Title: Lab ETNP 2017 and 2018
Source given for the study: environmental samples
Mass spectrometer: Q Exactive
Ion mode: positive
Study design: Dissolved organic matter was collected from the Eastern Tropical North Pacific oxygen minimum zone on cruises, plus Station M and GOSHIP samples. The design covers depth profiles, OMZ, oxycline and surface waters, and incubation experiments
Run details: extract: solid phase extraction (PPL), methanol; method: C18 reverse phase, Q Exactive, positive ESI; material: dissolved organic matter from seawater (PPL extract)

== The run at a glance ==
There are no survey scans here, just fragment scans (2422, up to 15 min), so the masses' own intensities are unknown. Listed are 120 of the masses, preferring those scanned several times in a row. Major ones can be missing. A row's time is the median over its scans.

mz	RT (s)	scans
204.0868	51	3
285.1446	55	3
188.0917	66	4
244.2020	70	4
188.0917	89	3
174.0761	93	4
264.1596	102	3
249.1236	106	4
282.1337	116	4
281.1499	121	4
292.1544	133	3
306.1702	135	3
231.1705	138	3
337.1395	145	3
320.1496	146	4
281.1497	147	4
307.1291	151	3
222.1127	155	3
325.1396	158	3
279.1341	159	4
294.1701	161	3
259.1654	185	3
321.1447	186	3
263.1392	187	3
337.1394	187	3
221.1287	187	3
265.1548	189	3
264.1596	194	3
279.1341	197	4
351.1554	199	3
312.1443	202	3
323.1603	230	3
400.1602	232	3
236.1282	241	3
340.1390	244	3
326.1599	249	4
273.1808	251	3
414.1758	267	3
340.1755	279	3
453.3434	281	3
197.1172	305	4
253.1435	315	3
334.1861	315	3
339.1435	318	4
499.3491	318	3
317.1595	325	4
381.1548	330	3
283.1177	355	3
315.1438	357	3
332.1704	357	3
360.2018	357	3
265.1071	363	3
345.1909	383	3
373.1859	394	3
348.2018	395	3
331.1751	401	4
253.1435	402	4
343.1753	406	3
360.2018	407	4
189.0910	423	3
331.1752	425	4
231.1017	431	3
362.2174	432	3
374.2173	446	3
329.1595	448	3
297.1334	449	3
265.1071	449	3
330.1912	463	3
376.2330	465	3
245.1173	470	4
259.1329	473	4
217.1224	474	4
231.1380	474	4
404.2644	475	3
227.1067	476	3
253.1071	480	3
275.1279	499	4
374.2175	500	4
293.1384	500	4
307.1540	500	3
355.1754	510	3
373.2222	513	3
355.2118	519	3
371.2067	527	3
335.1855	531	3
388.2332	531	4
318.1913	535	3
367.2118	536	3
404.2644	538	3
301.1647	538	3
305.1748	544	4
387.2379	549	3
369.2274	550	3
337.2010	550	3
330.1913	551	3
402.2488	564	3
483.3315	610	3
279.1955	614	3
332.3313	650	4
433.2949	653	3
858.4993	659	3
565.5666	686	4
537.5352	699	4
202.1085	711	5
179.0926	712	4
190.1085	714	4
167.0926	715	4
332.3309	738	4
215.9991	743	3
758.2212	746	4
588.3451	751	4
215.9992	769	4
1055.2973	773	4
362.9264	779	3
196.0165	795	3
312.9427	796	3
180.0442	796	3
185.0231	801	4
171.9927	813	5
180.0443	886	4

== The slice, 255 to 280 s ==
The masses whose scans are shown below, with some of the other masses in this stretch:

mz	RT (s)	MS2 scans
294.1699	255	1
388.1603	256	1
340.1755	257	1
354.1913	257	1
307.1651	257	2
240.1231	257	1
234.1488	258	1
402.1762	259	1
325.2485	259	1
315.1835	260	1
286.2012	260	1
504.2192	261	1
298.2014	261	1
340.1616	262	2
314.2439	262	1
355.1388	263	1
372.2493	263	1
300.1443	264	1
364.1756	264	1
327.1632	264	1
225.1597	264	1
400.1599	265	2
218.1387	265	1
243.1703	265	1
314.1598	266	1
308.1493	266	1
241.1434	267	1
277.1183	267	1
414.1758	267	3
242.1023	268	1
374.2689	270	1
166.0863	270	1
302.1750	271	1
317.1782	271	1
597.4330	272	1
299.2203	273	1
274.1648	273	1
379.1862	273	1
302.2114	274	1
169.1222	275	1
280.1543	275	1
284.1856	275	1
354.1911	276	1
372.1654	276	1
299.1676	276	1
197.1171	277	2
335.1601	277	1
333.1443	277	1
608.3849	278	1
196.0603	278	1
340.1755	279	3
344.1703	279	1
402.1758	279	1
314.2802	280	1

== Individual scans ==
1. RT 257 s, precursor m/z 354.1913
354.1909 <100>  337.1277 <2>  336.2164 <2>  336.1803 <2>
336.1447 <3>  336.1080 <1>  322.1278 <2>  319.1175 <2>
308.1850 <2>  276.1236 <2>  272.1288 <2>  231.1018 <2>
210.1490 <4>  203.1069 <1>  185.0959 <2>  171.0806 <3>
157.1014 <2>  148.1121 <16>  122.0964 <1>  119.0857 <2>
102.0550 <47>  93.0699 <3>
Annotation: Best ion formula, uncertain: C18H28NO6+. Confidence 0.84.
Peaks:
93.0699 C7H9+
102.0550 C4H8NO2+
148.1121 C10H14N+
171.0806 C12H11O+
210.1490 C12H20NO2+
308.1850 C17H26NO4+ loss of CH2O2
354.1909 precursor

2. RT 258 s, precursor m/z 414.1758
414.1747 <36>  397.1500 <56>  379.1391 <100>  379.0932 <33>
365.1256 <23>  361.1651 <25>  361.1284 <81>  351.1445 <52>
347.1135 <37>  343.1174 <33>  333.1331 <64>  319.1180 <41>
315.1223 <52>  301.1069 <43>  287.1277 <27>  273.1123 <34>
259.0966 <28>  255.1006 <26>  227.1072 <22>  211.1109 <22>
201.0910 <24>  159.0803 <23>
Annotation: Composition C19H28NO9+; not identified further. Confidence 1.00.
Peaks:
159.0803 C11H11O+
201.0910 C13H13O2+
211.1109 C15H15O+
227.1072 C15H15O2+
273.1123 C16H17O4+
287.1277 C17H19O4+
301.1069 C17H17O5+
315.1223 C18H19O5+
319.1180 C17H19O6+
333.1331 C18H21O6+
343.1174 C19H19O6+
347.1135 C18H19O7+
351.1445 C18H23O7+ loss of CH5NO2
361.1284 C19H21O7+ loss of 2 H2O + NH3
379.1391 C19H23O8+ loss of H2O + NH3
397.1500 C19H25O9+ loss of NH3
414.1747 precursor

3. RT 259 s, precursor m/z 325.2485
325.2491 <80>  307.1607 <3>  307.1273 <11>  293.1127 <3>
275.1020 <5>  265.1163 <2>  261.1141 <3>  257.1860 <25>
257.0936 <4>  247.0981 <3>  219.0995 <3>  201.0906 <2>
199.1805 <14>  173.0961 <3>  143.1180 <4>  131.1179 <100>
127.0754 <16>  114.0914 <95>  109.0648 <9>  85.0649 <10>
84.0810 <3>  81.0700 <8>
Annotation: C18H33N2O3+; most likely C18H32N2O3 as [M+H]+. No structure assigned. Confidence 0.83.
Peaks:
81.0700 C6H9+
85.0649 C5H9O+
109.0648 C7H9O+
114.0914 C6H12NO+
127.0754 C7H11O2+
131.1179 C6H15N2O+
199.1805 C11H23N2O+
257.1860 C13H25N2O3+ loss of C5H8
325.2491 precursor

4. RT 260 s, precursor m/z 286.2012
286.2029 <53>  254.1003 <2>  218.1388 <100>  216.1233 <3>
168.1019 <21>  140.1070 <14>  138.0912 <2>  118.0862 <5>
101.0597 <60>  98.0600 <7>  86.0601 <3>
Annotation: Composition C15H28NO4+; not identified further. Confidence 0.96.
Peaks:
98.0600 C5H8NO+
101.0597 C5H9O2+
118.0862 C5H12NO2+
140.1070 C8H14NO+
168.1019 C9H14NO2+
218.1388 C10H20NO4+ loss of C5H8
286.2029 precursor

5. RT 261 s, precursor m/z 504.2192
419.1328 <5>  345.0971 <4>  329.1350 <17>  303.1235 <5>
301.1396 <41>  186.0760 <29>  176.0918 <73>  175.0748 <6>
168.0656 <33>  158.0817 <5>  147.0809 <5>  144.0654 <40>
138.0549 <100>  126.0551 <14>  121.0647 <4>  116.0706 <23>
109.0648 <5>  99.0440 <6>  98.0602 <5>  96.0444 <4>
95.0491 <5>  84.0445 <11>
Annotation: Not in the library, but it fragments like (anNAM)-Ae (CC(=O)NC1C2OCC(O2)C(O)C1OC(C)C(=O)NC(C)C(=O)NC(CCC(=O)O)C(=O)O) offset by +28.0313 = +C2H4. 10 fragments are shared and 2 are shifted. Formula C21H33N3O11, [M+H]+. The link is tentative.
Peaks:
98.0602 C5H8NO+
116.0706 C5H10NO2+
126.0551 C6H8NO2+
138.0549 C7H8NO2+
144.0654 C6H10NO3+
158.0817 C7H12NO3+
168.0656 C8H10NO3+
176.0918 C7H14NO4+
186.0760 C8H12NO4+
301.1396 C13H21N2O6+
329.1350 C14H21N2O7+

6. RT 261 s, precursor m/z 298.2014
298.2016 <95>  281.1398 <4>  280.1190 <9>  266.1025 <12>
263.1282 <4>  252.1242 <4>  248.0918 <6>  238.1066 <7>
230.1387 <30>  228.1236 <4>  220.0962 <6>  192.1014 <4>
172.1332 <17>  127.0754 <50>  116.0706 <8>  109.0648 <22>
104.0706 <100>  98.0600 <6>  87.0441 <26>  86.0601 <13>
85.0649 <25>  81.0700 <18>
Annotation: Composition C16H28NO4+; not identified further. Confidence 0.99.
Peaks:
81.0700 C6H9+
85.0649 C5H9O+
86.0601 C4H8NO+
87.0441 C4H7O2+
98.0600 C5H8NO+
104.0706 C4H10NO2+
109.0648 C7H9O+
116.0706 C5H10NO2+
127.0754 C7H11O2+
172.1332 C9H18NO2+
228.1236 C11H18NO4+ loss of C5H10
230.1387 C11H20NO4+ loss of C5H8
298.2016 precursor

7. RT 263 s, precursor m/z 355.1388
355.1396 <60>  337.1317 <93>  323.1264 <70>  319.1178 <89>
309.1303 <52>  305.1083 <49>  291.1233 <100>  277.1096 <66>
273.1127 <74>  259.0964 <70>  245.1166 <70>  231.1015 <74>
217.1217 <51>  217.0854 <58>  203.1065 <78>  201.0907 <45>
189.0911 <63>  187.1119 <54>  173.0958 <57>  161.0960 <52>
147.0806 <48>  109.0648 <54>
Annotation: C17H23O8+; most likely C17H22O8 as [M+H]+. No structure assigned. Confidence 0.91.
Peaks:
109.0648 C7H9O+
147.0806 C10H11O+
161.0960 C11H13O+
173.0958 C12H13O+
187.1119 C13H15O+
189.0911 C12H13O2+
201.0907 C13H13O2+
203.1065 C13H15O2+
217.0854 C13H13O3+
217.1217 C14H17O2+
231.1015 C14H15O3+
245.1166 C15H17O3+
259.0964 C15H15O4+
273.1127 C16H17O4+
291.1233 C16H19O5+ loss of CH2O2 + H2O
319.1178 C17H19O6+ loss of 2 H2O
355.1396 precursor

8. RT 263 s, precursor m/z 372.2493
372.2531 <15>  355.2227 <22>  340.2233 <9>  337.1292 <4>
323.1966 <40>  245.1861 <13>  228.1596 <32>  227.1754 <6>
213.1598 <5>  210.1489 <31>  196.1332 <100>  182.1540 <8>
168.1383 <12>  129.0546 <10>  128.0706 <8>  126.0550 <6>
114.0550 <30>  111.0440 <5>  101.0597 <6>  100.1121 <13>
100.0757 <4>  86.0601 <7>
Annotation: C18H34N3O5+; most likely C18H33N3O5 as [M+H]+. No structure assigned. Confidence 0.92.
Peaks:
86.0601 C4H8NO+
100.1121 C6H14N+
101.0597 C5H9O2+
111.0440 C6H7O2+
114.0550 C5H8NO2+
126.0550 C6H8NO2+
128.0706 C6H10NO2+
129.0546 C6H9O3+
168.1383 C10H18NO+
182.1540 C11H20NO+
196.1332 C11H18NO2+
210.1489 C12H20NO2+
213.1598 C11H21N2O2+
227.1754 C12H23N2O2+
228.1596 C12H22NO3+
245.1861 C12H25N2O3+
323.1966 C17H27N2O4+
340.2233 C17H30N3O4+ loss of CH4O
355.2227 C18H31N2O5+ loss of NH3
372.2531 precursor

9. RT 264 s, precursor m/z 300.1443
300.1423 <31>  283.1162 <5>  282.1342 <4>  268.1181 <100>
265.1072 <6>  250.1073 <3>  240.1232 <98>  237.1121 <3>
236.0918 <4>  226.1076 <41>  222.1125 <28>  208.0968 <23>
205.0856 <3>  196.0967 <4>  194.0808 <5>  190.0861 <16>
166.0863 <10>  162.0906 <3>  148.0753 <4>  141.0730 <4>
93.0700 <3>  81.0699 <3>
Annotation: Composition C14H22NO6+; not identified further. Confidence 1.00.
Peaks:
166.0863 C9H12NO2+
190.0861 C11H12NO2+
194.0808 C10H12NO3+
208.0968 C11H14NO3+ loss of C3H8O3
222.1125 C12H16NO3+ loss of C2H6O3
226.1076 C11H16NO4+ loss of C3H6O2
236.0918 C12H14NO4+
240.1232 C12H18NO4+ loss of C2H4O2
265.1072 C14H17O5+ loss of H2O + NH3
268.1181 C13H18NO5+ loss of CH4O
282.1342 C14H20NO5+ loss of H2O
300.1423 precursor

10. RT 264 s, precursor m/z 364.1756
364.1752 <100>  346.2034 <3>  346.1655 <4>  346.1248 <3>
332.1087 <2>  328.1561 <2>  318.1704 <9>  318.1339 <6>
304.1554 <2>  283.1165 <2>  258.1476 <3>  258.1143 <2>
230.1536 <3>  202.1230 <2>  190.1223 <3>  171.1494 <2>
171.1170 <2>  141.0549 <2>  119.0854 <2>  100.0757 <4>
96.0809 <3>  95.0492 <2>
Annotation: Composition C19H26NO6+; not identified further. Confidence 1.00.
Peaks:
95.0492 C6H7O+
96.0809 C6H10N+
100.0757 C5H10NO+
119.0854 C9H11+
141.0549 C7H9O3+
171.1170 C13H15+
190.1223 C12H16NO+
202.1230 C13H16NO+
230.1536 C15H20NO+
304.1554 C17H22NO4+ loss of C2H4O2
318.1339 C17H20NO5+ loss of C2H6O
318.1704 C18H24NO4+ loss of CH2O2
346.1655 C19H24NO5+ loss of H2O
364.1752 precursor

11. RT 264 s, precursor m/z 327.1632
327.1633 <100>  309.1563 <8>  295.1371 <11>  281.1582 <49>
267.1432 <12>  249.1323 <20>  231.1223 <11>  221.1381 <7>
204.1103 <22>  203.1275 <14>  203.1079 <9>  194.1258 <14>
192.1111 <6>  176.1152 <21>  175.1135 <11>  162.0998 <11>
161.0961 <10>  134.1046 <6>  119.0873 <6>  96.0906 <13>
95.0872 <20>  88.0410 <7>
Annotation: Best ion formula, uncertain: C16H24NO6+. What was isolated is the M+1 isotope of that ion.

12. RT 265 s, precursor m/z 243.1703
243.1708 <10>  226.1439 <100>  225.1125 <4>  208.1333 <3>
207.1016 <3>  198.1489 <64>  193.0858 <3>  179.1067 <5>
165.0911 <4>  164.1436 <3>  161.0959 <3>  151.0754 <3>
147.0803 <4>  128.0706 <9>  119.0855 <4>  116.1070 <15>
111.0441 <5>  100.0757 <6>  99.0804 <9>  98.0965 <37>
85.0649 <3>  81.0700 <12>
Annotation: Composition C12H23N2O3+; not identified further. Confidence 1.00.
Candidates for C12H22N2O3 [M+H]+, with the chance of each:
NC(=O)CCCCC(=O)NCCCCCC=O (in silico) (0.11)
other (0.89)
Peaks:
81.0700 C6H9+
98.0965 C6H12N+
99.0804 C6H11O+
100.0757 C5H10NO+
111.0441 C6H7O2+
116.1070 C6H14NO+
128.0706 C6H10NO2+
165.0911 C10H13O2+
179.1067 C11H15O2+
198.1489 C11H20NO2+ loss of CH3NO
226.1439 C12H20NO3+ loss of NH3
243.1708 precursor

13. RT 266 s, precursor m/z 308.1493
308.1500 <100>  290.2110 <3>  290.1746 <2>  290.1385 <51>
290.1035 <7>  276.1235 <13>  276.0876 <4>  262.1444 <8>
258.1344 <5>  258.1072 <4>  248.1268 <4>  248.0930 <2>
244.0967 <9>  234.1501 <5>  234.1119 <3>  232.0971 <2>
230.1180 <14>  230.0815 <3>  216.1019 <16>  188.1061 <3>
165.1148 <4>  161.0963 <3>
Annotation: C16H22NO5+; most likely C16H21NO5 as [M+H]+. No structure assigned. Confidence 0.92.
Peaks:
161.0963 C11H13O+
188.1061 C12H14NO+
216.1019 C13H14NO2+ loss of C3H8O3
230.0815 C13H12NO3+
230.1180 C14H16NO2+ loss of C2H6O3
232.0971 C13H14NO3+ loss of C3H8O2
234.1119 C13H16NO3+ loss of C3H6O2
244.0967 C14H14NO3+
258.1344 C12H20NO5+ loss of C4H2
262.1444 C15H20NO3+ loss of CH2O2
276.1235 C15H18NO4+ loss of CH4O
290.1385 C16H20NO4+ loss of H2O
308.1500 precursor

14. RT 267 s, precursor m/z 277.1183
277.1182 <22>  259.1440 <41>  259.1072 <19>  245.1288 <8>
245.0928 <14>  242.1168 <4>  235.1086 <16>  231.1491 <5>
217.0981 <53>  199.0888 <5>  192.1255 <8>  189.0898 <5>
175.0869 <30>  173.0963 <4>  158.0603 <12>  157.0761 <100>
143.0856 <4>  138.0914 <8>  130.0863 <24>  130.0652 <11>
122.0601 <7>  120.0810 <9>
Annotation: C14H17N2O4+; most likely C14H16N2O4 as [M+H]+. No structure assigned. Confidence 0.76.
Peaks:
120.0810 C8H10N+
122.0601 C7H8NO+
130.0652 C9H8N+
130.0863 C6H12NO2+
138.0914 C8H12NO+
157.0761 C10H9N2+
158.0603 C10H8NO+
173.0963 C12H13O+
175.0869 C10H11N2O+
217.0981 C12H13N2O2+ loss of C2H4O2
235.1086 C12H15N2O3+ loss of C2H2O
245.0928 C13H13N2O3+ loss of CH4O
259.1072 C14H15N2O3+ loss of H2O
277.1182 precursor

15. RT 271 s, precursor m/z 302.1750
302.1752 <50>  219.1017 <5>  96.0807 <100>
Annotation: Best ion formula, uncertain: C18H24NO3+. Confidence 0.90.
Peaks:
96.0807 C6H10N+
219.1017 C13H15O3+ loss of C5H9N
302.1752 precursor

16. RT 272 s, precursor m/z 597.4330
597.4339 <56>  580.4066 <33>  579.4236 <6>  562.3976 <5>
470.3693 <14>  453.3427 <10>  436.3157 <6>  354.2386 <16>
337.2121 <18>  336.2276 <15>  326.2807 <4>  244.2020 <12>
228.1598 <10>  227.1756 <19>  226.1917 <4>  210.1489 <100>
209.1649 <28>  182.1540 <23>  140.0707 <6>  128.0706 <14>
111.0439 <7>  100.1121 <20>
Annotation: C30H57N6O6+; most likely C30H56N6O6 as [M+H]+. No structure assigned. Confidence 0.95.
Candidates for C30H56N6O6 [M+H]+, with the chance of each:
NC(=O)CCCCC(=O)NCCCCCCNC(=O)CCCCC(=O)NCCCCCCNC(=O)CCCCC(N)=O (in silico) (0.14)
other (0.86)
Peaks:
100.1121 C6H14N+
111.0439 C6H7O2+
128.0706 C6H10NO2+
140.0707 C7H10NO2+
182.1540 C11H20NO+
209.1649 C12H21N2O+
210.1489 C12H20NO2+
227.1756 C12H23N2O2+
228.1598 C12H22NO3+
244.2020 C12H26N3O2+
326.2807 C18H36N3O2+
336.2276 C18H30N3O3+
337.2121 C18H29N2O4+
354.2386 C18H32N3O4+
453.3427 C24H45N4O4+
470.3693 C24H48N5O4+
562.3976 C30H52N5O5+ loss of H2O + NH3
579.4236 C30H55N6O5+ loss of H2O
580.4066 C30H54N5O6+ loss of NH3
597.4339 precursor

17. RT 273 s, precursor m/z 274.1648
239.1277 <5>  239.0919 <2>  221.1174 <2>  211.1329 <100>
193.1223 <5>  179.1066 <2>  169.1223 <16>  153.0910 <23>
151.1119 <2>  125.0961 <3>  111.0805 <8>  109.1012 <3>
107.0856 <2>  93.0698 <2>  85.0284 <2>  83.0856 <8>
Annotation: Composition C13H24NO5+; not identified further. Confidence 1.00.
Peaks:
83.0856 C6H11+
111.0805 C7H11O+
153.0910 C9H13O2+
169.1223 C10H17O2+
193.1223 C12H17O2+
211.1329 C12H19O3+ loss of CH5NO2
239.1277 C13H19O4+ loss of H2O + NH3

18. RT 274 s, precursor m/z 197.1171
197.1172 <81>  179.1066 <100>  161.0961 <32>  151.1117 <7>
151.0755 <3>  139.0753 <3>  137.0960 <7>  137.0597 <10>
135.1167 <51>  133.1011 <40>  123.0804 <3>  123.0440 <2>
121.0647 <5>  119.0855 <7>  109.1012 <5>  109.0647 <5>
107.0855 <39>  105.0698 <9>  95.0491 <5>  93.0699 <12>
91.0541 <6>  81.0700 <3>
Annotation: Neutral formula C11H16O3 ([M+H]+); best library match Loliolide, SMILES CC1(C)CC(O)CC2(C)OC(=O)C=C12.
Peaks:
81.0700 C6H9+
91.0541 C7H7+
93.0699 C7H9+
95.0491 C6H7O+
105.0698 C8H9+ loss of C3H8O3
107.0855 C8H11+ loss of C3H6O3
109.0647 C7H9O+ loss of C4H8O2
109.1012 C8H13+ loss of C3H4O3
119.0855 C9H11+ loss of C2H6O3
121.0647 C8H9O+ loss of C3H8O2
123.0440 C7H7O2+ loss of C4H10O
123.0804 C8H11O+ loss of C3H6O2
133.1011 C10H13+ loss of CH2O2 + H2O
135.1167 C10H15+ loss of CH2O3
137.0597 C8H9O2+ loss of C3H8O
137.0960 C9H13O+ loss of C2H4O2
151.0755 C9H11O2+ loss of C2H6O
151.1117 C10H15O+ loss of CH2O2
161.0961 C11H13O+ loss of 2 H2O
179.1066 C11H15O2+ loss of H2O
197.1172 precursor

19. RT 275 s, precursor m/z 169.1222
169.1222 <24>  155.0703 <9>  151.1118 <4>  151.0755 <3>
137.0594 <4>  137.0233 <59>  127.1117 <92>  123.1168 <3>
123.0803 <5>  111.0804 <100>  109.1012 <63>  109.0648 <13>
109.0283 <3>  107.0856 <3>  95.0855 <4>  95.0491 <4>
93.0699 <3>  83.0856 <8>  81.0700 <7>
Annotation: Composition C10H17O2+; not identified further. Confidence 1.00.
Peaks:
81.0700 C6H9+ loss of C4H8O2
83.0856 C6H11+ loss of C4H6O2
95.0491 C6H7O+ loss of C4H10O
109.0648 C7H9O+ loss of C3H8O
109.1012 C8H13+ loss of C2H4O2
111.0804 C7H11O+ loss of C3H6O
123.0803 C8H11O+ loss of C2H6O
127.1117 C8H15O+ loss of C2H2O
169.1222 precursor

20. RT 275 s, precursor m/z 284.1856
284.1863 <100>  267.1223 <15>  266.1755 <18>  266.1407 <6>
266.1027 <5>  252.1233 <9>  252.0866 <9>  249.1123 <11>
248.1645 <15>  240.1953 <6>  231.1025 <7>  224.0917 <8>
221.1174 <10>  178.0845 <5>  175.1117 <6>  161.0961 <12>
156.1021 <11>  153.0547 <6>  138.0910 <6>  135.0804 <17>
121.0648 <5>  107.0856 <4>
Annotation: Composition C15H26NO4+; not identified further. Confidence 0.98.
Peaks:
107.0856 C8H11+
121.0648 C8H9O+
135.0804 C9H11O+
138.0910 C8H12NO+
153.0547 C8H9O3+
156.1021 C8H14NO2+
175.1117 C12H15O+
221.1174 C13H17O3+
240.1953 C14H26NO2+ loss of CO2
248.1645 C15H22NO2+ loss of 2 H2O
266.1755 C15H24NO3+ loss of H2O
284.1863 precursor

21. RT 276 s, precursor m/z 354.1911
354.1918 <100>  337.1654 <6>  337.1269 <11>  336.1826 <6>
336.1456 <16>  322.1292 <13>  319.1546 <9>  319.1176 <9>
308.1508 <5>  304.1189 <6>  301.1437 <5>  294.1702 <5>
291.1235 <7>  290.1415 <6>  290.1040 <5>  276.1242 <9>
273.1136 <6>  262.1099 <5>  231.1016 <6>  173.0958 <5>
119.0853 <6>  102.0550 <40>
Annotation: Best ion formula, uncertain: C18H28NO6+.

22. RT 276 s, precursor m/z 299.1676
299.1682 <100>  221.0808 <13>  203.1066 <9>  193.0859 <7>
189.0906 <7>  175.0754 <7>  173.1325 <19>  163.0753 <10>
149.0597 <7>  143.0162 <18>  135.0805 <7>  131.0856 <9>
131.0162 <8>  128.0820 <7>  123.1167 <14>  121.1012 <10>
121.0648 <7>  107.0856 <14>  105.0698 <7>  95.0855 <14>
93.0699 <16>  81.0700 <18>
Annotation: Best ion formula, uncertain: C16H27O3S+. A better scan would help confirm this. Confidence 0.74.
Peaks:
81.0700 C6H9+
93.0699 C7H9+
95.0855 C7H11+
105.0698 C8H9+
107.0856 C8H11+
121.0648 C8H9O+
121.1012 C9H13+
123.1167 C9H15+
131.0162 C5H7O2S+
131.0856 C10H11+
135.0805 C9H11O+
143.0162 C6H7O2S+
149.0597 C9H9O2+
163.0753 C10H11O2+
173.1325 C13H17+
193.0859 C11H13O3+
203.1066 C13H15O2+
299.1682 precursor

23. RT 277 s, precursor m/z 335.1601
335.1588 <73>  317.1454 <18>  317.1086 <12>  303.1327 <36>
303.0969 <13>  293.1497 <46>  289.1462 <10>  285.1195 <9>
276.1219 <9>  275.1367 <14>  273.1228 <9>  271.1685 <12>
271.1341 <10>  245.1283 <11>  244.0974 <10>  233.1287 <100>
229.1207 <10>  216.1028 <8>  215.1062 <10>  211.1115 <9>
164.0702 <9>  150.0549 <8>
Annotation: Best ion formula, uncertain: C17H23N2O5+. Confidence 0.88.
Peaks:
150.0549 C8H8NO2+
164.0702 C9H10NO2+
211.1115 C15H15O+
215.1062 C14H15O2+
216.1028 C13H14NO2+
233.1287 C13H17N2O2+
244.0974 C14H14NO3+ loss of C3H9NO2
245.1283 C14H17N2O2+ loss of C3H6O3
273.1228 C15H17N2O3+ loss of C2H6O2
293.1497 C15H21N2O4+ loss of C2H2O
335.1588 precursor

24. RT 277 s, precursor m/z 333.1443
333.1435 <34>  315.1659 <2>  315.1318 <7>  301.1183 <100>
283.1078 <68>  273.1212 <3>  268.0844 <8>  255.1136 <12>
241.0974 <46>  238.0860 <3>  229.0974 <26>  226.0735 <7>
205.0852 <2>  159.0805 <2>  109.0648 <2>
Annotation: C17H21N2O5+; most likely C17H20N2O5 as [M+H]+. No structure assigned. Confidence 0.90.
Peaks:
229.0974 C13H13N2O2+
241.0974 C14H13N2O2+ loss of C3H8O3
255.1136 C15H15N2O2+ loss of C2H6O3
283.1078 C16H15N2O3+
301.1183 C16H17N2O4+ loss of CH4O
333.1435 precursor

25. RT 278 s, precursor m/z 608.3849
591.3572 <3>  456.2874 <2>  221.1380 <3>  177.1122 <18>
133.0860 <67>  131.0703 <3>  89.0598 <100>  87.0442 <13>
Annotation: Tentative: HO-PEG13-OH (C26H54O14, [M+NH4]+), OCCOCCOCCOCCOCCOCCOCCOCCOCCOCCOCCOCCOCCO, or a close isomer.
Peaks:
87.0442 C4H7O2+
89.0598 C4H9O2+
133.0860 C6H13O3+
177.1122 C8H17O4+
221.1380 C10H21O5+

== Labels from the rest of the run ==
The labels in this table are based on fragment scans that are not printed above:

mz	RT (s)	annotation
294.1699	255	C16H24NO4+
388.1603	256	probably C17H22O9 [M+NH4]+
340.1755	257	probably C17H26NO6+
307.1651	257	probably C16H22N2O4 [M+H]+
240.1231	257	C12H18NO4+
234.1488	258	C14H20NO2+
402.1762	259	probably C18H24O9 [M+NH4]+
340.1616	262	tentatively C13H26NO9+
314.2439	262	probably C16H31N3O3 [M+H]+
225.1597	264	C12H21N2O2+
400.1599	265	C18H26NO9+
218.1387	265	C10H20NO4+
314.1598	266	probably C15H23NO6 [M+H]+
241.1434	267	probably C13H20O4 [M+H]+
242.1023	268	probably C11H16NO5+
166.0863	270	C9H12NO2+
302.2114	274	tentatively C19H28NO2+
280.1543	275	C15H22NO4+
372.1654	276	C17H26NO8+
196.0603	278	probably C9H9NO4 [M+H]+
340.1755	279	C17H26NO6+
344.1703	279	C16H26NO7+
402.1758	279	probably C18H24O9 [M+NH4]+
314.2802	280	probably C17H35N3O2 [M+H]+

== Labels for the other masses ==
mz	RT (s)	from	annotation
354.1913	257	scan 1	tentatively C18H28NO6+
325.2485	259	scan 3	probably C18H32N2O3 [M+H]+
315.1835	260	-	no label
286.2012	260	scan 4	C15H28NO4+
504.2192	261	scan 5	probably C21H33N3O11 [M+H]+
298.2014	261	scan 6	C16H28NO4+
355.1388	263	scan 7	probably C17H22O8 [M+H]+
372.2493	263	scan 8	probably C18H33N3O5 [M+H]+
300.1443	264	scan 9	C14H22NO6+
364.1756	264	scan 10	C19H26NO6+
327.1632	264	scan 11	perhaps an isotope peak of C16H24NO6+
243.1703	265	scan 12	C12H23N2O3+
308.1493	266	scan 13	probably C16H21NO5 [M+H]+
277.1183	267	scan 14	probably C14H16N2O4 [M+H]+
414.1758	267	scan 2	C19H28NO9+
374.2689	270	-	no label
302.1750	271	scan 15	tentatively C18H24NO3+
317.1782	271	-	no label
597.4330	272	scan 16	probably C30H56N6O6 [M+H]+
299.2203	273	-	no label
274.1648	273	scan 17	C13H24NO5+
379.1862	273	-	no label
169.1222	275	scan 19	C10H17O2+
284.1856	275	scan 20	C15H26NO4+
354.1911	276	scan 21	tentatively C18H28NO6+
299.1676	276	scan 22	tentatively C16H27O3S+
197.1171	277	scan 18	putatively Loliolide, C11H16O3 [M+H]+
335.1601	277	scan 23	tentatively C17H23N2O5+
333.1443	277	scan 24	probably C17H20N2O5 [M+H]+
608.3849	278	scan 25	tentatively HO-PEG13-OH or an isomer, C26H54O14 [M+NH4]+, usually a lab contaminant